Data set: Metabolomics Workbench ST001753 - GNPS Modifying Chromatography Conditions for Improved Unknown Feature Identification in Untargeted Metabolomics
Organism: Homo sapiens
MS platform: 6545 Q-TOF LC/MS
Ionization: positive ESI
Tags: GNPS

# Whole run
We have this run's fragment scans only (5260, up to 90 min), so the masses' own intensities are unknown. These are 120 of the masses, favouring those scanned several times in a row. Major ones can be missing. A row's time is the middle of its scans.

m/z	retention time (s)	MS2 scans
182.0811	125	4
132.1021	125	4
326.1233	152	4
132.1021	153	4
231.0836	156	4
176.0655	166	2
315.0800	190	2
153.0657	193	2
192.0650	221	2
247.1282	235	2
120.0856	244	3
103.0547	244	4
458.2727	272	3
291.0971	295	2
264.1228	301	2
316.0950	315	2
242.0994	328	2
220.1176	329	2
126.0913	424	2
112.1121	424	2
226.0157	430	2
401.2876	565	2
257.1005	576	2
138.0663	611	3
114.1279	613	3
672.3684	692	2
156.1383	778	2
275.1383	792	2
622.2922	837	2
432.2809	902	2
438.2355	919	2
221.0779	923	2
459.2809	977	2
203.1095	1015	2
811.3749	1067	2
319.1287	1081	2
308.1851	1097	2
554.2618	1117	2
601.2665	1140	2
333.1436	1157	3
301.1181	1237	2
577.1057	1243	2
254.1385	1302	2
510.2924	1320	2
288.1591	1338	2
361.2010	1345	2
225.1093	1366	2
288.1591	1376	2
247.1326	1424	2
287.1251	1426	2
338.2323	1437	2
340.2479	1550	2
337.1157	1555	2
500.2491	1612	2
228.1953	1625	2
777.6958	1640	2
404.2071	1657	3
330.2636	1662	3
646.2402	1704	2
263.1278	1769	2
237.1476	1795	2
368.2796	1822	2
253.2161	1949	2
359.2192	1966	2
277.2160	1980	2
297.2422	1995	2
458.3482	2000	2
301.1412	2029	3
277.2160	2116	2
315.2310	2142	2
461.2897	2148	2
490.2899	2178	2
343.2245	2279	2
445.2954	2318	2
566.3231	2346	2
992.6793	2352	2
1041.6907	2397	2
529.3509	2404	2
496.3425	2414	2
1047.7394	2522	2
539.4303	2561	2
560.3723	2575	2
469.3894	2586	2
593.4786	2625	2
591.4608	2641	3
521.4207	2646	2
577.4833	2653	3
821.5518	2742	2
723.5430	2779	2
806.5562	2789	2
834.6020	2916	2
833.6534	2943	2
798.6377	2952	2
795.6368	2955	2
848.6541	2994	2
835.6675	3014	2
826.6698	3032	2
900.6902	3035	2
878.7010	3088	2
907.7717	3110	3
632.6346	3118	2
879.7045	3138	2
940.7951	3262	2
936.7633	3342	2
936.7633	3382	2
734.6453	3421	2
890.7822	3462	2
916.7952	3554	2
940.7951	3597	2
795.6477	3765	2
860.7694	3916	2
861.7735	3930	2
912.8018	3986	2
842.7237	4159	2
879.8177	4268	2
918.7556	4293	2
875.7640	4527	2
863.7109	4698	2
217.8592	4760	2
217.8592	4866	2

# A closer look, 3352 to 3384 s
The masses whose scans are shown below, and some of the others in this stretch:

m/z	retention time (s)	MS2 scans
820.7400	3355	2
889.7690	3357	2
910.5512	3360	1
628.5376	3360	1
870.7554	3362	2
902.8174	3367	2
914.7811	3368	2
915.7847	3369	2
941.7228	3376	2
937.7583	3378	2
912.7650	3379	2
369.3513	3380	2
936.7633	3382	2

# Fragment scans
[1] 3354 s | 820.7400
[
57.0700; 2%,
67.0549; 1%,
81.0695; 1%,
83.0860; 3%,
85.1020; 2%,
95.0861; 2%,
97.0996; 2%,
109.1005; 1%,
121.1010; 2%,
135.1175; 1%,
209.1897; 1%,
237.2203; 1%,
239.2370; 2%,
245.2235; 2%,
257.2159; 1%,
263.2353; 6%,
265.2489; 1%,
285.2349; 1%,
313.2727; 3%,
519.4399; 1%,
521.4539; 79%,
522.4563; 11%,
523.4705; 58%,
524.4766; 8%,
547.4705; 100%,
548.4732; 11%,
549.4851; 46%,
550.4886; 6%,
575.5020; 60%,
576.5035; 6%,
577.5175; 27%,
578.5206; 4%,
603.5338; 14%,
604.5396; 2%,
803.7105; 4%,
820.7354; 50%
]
[M+NH4]+ of TG 48:2, C51H94O6 (rule-based lipid annotation). Sum composition; the individual chains are not resolved.
Annotated peaks:
  263.2353: C18H31O+
  521.4539: C33H61O4+
  523.4705: C33H63O4+
  547.4705: C35H63O4+
  549.4851: C35H65O4+
  575.5020: C37H67O4+
  577.5175: C37H69O4+
  603.5338: C39H71O4+
  820.7354: C51H98NO6+ precursor

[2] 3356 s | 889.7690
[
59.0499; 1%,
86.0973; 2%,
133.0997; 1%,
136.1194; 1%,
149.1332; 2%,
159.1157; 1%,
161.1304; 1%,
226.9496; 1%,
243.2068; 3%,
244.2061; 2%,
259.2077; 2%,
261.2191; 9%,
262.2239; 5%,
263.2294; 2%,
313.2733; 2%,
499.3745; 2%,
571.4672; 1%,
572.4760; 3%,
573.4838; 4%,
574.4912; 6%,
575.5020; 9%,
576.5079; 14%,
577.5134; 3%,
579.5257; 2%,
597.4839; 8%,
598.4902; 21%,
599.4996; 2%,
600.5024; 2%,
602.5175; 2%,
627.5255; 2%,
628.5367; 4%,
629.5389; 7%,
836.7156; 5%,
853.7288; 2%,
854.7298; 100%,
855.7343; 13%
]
Tentative composition C55H102NO7+.

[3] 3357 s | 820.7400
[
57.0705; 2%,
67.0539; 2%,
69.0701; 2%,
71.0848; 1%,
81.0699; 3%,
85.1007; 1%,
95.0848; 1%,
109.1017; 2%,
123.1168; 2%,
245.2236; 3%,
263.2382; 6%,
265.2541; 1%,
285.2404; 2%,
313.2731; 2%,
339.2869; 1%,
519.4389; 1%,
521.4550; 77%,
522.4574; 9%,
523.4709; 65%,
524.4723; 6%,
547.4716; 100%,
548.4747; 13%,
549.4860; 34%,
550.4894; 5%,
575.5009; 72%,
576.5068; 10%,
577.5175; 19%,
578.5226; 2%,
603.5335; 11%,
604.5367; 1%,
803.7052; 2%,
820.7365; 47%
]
triacylglycerol; TG 48:2; C51H94O6; [M+NH4]+. Only the total of carbons and double bonds is known.
Annotated peaks:
  521.4550: C33H61O4+
  523.4709: C33H63O4+
  547.4716: C35H63O4+
  549.4860: C35H65O4+
  575.5009: C37H67O4+
  577.5175: C37H69O4+
  603.5335: C39H71O4+
  820.7365: C51H98NO6+ precursor

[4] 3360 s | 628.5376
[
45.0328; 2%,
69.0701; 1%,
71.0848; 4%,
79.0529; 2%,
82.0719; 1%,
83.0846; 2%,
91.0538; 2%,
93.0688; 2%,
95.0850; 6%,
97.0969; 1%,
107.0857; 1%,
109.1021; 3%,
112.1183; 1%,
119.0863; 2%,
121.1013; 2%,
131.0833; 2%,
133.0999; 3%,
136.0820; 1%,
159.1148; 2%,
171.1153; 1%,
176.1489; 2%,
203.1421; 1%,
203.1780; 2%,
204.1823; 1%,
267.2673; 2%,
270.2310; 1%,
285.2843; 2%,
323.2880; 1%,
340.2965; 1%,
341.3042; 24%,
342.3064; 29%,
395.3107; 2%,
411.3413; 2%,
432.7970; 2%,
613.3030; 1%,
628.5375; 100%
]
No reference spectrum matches. Formula: undetermined. Small ions: 121.1013 C9H13+, 95.0850 C7H11+, 91.0538 C7H7+, 83.0846 C6H11+, 71.0848 C5H11+, 45.0328 C2H5O+.

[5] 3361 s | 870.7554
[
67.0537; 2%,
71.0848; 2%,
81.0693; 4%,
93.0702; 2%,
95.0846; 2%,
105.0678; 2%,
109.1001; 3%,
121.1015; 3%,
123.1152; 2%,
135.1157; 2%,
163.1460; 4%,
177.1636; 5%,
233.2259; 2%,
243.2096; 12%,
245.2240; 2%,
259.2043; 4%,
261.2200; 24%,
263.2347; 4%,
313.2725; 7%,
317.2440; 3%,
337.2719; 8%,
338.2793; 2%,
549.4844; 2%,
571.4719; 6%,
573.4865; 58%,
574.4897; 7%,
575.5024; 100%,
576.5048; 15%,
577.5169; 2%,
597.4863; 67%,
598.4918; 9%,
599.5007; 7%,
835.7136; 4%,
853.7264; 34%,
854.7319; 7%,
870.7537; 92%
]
[M+NH4]+ of TG 52:5, C55H96O6 (rule-based lipid annotation). Sum composition; the individual chains are not resolved.
Annotated peaks:
  177.1636: C13H21+
  243.2096: C18H27+
  261.2200: C18H29O+
  313.2725: C19H37O3+
  337.2719: C21H37O3+
  571.4719: C37H63O4+
  573.4865: C37H65O4+
  575.5024: C37H67O4+
  597.4863: C39H65O4+
  599.5007: C39H67O4+
  853.7264: C55H97O6+ (loss of NH3)
  870.7537: C55H100NO6+ precursor

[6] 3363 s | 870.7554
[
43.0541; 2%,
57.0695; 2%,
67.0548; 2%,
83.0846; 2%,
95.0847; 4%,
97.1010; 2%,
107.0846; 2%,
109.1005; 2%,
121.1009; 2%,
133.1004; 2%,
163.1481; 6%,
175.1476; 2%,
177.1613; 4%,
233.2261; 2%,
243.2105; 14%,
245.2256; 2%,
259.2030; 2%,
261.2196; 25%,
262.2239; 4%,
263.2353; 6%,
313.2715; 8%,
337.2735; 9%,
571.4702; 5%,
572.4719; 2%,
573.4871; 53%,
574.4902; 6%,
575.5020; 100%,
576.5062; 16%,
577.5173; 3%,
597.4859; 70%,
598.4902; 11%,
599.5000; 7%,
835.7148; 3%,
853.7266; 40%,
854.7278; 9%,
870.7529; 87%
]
Lipid: TG 52:5 (C55H96O6, [M+NH4]+). Sum composition; the individual chains are not resolved.
Annotated peaks:
  163.1481: C12H19+
  243.2105: C18H27+
  261.2196: C18H29O+
  263.2353: C18H31O+
  313.2715: C19H37O3+
  337.2735: C21H37O3+
  571.4702: C37H63O4+
  573.4871: C37H65O4+
  575.5020: C37H67O4+
  597.4859: C39H65O4+
  599.5000: C39H67O4+
  853.7266: C55H97O6+ (loss of NH3)
  870.7529: C55H100NO6+ precursor

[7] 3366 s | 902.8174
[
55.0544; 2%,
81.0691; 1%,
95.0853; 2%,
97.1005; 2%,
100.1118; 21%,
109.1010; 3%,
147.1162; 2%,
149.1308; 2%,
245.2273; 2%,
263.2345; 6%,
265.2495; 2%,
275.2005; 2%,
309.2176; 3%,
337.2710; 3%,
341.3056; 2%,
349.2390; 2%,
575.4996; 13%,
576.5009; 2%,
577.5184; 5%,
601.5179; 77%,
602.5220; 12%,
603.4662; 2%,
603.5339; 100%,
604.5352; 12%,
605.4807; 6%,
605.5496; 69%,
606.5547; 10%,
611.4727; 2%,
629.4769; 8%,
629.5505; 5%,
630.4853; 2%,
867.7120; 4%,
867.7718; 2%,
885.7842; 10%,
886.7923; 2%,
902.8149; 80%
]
Ion formula C57H108NO6+; adduct and structure open.
Annotated peaks:
  575.4996: C37H67O4+
  577.5184: C37H69O4+
  601.5179: C39H69O4+
  603.5339: C39H71O4+
  605.5496: C39H73O4+
  629.5505: C41H73O4+
  885.7842: C57H105O6+ (loss of NH3)
  902.8149: C57H108NO6+ precursor

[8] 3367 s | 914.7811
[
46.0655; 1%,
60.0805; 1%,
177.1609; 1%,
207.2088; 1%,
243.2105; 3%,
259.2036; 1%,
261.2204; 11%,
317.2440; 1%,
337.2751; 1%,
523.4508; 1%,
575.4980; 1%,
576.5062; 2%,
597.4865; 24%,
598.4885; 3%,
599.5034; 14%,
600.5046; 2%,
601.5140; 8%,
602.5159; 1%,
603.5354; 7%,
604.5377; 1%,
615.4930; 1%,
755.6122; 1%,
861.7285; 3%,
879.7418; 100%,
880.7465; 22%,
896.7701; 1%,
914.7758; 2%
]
Tentative composition C57H104NO7+.
Annotated peaks:
  261.2204: C18H29O+
  597.4865: C39H65O4+
  599.5034: C39H67O4+
  603.5354: C39H71O4+
  879.7418: C57H99O6+ (loss of H2O + NH3)
  914.7758: C57H104NO7+ precursor

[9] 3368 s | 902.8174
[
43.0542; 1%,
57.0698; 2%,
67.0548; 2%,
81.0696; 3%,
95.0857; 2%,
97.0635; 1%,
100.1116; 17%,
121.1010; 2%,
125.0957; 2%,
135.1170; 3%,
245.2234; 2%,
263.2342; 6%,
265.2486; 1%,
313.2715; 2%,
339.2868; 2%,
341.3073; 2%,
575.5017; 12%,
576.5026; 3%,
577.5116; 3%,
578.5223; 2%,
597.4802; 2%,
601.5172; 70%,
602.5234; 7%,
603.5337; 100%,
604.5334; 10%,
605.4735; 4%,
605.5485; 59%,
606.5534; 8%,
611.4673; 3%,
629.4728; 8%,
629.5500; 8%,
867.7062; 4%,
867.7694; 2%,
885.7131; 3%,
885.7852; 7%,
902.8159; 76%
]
Ion formula C57H108NO6+; adduct and structure open.
Annotated peaks:
  575.5017: C37H67O4+
  601.5172: C39H69O4+
  603.5337: C39H71O4+
  605.4735: C37H65O6+
  605.5485: C39H73O4+
  629.5500: C41H73O4+
  885.7852: C57H105O6+ (loss of NH3)
  902.8159: C57H108NO6+ precursor

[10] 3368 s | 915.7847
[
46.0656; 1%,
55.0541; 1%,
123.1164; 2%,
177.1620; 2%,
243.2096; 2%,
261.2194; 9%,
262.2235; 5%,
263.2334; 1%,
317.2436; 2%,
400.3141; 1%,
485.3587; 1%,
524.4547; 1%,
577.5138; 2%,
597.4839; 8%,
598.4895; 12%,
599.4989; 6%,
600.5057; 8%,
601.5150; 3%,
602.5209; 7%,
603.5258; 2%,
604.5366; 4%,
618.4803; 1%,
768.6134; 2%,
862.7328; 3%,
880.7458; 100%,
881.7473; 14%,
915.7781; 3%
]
Tentative composition C57H104NO7+.

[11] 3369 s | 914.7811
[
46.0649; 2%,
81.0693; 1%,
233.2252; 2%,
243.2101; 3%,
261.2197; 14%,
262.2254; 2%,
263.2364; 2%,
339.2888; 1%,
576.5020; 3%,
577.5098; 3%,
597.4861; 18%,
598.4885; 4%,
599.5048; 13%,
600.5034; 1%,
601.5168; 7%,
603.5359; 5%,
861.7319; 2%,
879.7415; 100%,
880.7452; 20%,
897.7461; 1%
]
Tentative composition C57H104NO7+.
Annotated peaks:
  261.2197: C18H29O+
  597.4861: C39H65O4+
  599.5048: C39H67O4+
  601.5168: C39H69O4+
  603.5359: C39H71O4+
  879.7415: C57H99O6+ (loss of H2O + NH3)

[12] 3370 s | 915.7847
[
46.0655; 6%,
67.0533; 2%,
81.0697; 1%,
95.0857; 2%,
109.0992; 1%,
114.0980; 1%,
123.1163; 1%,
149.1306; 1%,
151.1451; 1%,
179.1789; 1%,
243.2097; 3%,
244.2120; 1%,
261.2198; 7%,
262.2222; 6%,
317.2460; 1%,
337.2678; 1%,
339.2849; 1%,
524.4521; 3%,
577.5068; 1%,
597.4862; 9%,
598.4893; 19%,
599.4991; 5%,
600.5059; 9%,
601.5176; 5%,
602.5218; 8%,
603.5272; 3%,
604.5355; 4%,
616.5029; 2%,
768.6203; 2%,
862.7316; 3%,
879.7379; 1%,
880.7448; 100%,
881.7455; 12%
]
Ion formula C57H104NO7+; adduct and structure open. What was isolated is the M+1 isotope of that ion.

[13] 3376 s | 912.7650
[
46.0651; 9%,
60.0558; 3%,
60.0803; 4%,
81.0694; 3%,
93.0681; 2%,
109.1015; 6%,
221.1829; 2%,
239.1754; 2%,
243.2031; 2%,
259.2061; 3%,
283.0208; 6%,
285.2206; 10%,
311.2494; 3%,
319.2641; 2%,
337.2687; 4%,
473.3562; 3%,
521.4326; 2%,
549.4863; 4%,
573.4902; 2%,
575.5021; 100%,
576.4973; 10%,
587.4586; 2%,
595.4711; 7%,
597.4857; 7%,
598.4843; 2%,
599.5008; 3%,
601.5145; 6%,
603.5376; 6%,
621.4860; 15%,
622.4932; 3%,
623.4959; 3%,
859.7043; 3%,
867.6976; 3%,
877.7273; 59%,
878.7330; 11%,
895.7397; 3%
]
Tentative composition C57H102NO7+.
Annotated peaks:
  109.1015: C8H13+
  285.2206: C20H29O+
  575.5021: C37H67O4+
  576.4973: C36H66NO4+
  595.4711: C39H63O4+
  597.4857: C39H65O4+
  877.7273: C57H97O6+ (loss of H2O + NH3)

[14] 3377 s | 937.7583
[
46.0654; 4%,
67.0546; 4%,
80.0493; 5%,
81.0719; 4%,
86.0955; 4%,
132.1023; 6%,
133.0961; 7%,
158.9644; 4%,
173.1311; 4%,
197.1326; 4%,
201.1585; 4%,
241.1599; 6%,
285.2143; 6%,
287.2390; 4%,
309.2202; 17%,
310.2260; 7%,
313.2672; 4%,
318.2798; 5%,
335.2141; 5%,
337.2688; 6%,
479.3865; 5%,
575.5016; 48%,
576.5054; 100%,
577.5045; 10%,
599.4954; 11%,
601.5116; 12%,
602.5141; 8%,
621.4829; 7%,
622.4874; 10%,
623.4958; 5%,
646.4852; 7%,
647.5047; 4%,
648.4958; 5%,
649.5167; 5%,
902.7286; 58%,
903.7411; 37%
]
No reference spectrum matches. Formula: undetermined. Small ions: 133.0961 C5H13N2O2+, 132.1023 C6H14NO2+, 80.0493 C5H6N+.

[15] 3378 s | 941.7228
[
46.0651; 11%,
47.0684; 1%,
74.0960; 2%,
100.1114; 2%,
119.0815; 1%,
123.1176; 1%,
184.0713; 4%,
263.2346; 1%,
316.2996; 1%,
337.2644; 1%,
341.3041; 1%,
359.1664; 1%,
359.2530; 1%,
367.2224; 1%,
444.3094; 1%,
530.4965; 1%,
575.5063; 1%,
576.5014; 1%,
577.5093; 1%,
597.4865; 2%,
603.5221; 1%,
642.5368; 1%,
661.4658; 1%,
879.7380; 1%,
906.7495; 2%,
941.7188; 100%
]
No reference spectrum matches. Formula: undetermined. Small ions: 119.0815 C4H11N2O2+, 100.1114 C6H14N+, 74.0960 C4H12N+, 46.0651 C2H8N+.

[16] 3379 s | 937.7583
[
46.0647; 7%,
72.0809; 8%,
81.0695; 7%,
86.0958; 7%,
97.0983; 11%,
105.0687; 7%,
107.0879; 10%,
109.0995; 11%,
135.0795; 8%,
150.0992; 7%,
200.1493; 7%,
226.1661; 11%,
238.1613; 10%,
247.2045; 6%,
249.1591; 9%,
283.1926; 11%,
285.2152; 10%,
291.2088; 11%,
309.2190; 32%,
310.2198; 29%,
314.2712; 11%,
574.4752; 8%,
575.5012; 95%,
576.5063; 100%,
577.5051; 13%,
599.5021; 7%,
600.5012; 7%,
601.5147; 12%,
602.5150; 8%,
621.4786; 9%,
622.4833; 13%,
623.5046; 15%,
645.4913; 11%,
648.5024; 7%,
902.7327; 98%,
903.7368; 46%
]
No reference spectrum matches. Formula: undetermined. Small ions: 86.0958 C5H12N+, 81.0695 C6H9+, 72.0809 C4H10N+, 46.0647 C2H8N+.

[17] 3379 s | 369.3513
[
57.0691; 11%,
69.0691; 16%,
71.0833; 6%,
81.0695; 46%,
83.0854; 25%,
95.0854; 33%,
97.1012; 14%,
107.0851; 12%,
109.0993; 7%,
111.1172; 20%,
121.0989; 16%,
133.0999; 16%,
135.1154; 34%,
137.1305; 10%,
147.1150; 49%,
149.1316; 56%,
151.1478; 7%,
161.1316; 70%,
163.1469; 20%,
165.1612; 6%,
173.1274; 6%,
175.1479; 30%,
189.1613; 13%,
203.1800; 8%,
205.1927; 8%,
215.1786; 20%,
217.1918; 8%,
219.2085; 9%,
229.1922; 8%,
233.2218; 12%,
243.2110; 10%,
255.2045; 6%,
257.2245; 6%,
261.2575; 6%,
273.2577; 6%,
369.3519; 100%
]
Tentatively 5-beta-cholestan-3-beta,6-beta-diol, CC(C)CCCC(C)C1CCC2C3CC(O)C4CC(O)CCC4(C)C3CCC12C or a related isomer (C27H48O2, [M+H-2H2O]+).
Annotated peaks:
  57.0691: C4H9+
  69.0691: C5H9+
  81.0695: C6H9+
  83.0854: C6H11+
  95.0854: C7H11+
  97.1012: C7H13+
  107.0851: C8H11+
  111.1172: C8H15+
  149.1316: C11H17+
  151.1478: C11H19+
  161.1316: C12H17+
  163.1469: C12H19+
  175.1479: C13H19+
  215.1786: C16H23+
  243.2110: C18H27+
  257.2245: C19H29+
  261.2575: C19H33+
  273.2577: C20H33+ (loss of C7H12)
  369.3519: C27H45+ precursor

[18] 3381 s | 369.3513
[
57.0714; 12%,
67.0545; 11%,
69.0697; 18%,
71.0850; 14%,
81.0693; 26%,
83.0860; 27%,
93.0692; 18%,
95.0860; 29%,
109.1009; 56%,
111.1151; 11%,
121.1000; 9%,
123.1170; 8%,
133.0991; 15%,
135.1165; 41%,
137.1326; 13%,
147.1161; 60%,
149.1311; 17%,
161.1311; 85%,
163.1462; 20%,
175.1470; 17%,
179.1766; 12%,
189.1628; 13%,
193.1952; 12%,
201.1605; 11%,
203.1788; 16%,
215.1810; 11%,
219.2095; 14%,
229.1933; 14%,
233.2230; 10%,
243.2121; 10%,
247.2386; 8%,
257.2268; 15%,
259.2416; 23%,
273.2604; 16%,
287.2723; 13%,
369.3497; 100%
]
Tentatively 5-beta-cholestan-3-beta,6-beta-diol, CC(C)CCCC(C)C1CCC2C3CC(O)C4CC(O)CCC4(C)C3CCC12C or a related isomer (C27H48O2, [M+H-2H2O]+).
Annotated peaks:
  67.0545: C5H7+
  69.0697: C5H9+
  71.0850: C5H11+
  81.0693: C6H9+
  83.0860: C6H11+
  93.0692: C7H9+
  95.0860: C7H11+
  109.1009: C8H13+
  121.1000: C9H13+
  123.1170: C9H15+
  135.1165: C10H15+
  137.1326: C10H17+
  147.1161: C11H15+
  161.1311: C12H17+
  175.1470: C13H19+
  189.1628: C14H21+
  193.1952: C14H25+
  203.1788: C15H23+
  219.2095: C16H27+
  257.2268: C19H29+
  259.2416: C19H31+
  287.2723: C21H35+ (loss of C6H10)
  369.3497: C27H45+ precursor

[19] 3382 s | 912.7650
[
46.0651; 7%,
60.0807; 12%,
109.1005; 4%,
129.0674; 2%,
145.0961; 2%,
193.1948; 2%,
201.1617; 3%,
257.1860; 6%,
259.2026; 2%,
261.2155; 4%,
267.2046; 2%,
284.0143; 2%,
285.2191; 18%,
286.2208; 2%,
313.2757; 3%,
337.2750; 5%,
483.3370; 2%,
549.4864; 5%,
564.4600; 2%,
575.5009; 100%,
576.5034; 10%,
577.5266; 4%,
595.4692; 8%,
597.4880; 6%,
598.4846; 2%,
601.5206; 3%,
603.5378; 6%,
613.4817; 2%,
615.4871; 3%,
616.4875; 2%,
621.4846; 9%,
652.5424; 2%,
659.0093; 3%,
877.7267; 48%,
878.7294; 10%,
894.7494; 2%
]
Tentative composition C57H102NO7+.
Annotated peaks:
  549.4864: C35H65O4+
  575.5009: C37H67O4+
  595.4692: C39H63O4+
  597.4880: C39H65O4+
  877.7267: C57H97O6+ (loss of H2O + NH3)

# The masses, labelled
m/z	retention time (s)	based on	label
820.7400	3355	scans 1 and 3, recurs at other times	TG 48:2, C51H94O6 [M+NH4]+ (perhaps background, or a peak's tail)
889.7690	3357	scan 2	perhaps an isotope peak of C55H102NO7+
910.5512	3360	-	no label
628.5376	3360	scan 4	no label
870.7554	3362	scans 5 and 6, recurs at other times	TG 52:5, C55H96O6 [M+NH4]+ (perhaps background, or a peak's tail)
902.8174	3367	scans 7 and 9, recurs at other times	C57H108NO6+ (perhaps background, or a peak's tail)
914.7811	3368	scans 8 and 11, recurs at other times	tentatively C57H104NO7+ (perhaps background, or a peak's tail)
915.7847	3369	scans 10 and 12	perhaps an isotope peak of C57H104NO7+
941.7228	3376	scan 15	no label
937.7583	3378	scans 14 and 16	no label
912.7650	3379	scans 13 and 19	tentatively C57H102NO7+
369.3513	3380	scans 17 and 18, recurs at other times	tentatively 5-beta-cholestan-3-beta,6-beta-diol or an isomer, C27H48O2 [M+H-2H2O]+ (perhaps background, or a peak's tail)
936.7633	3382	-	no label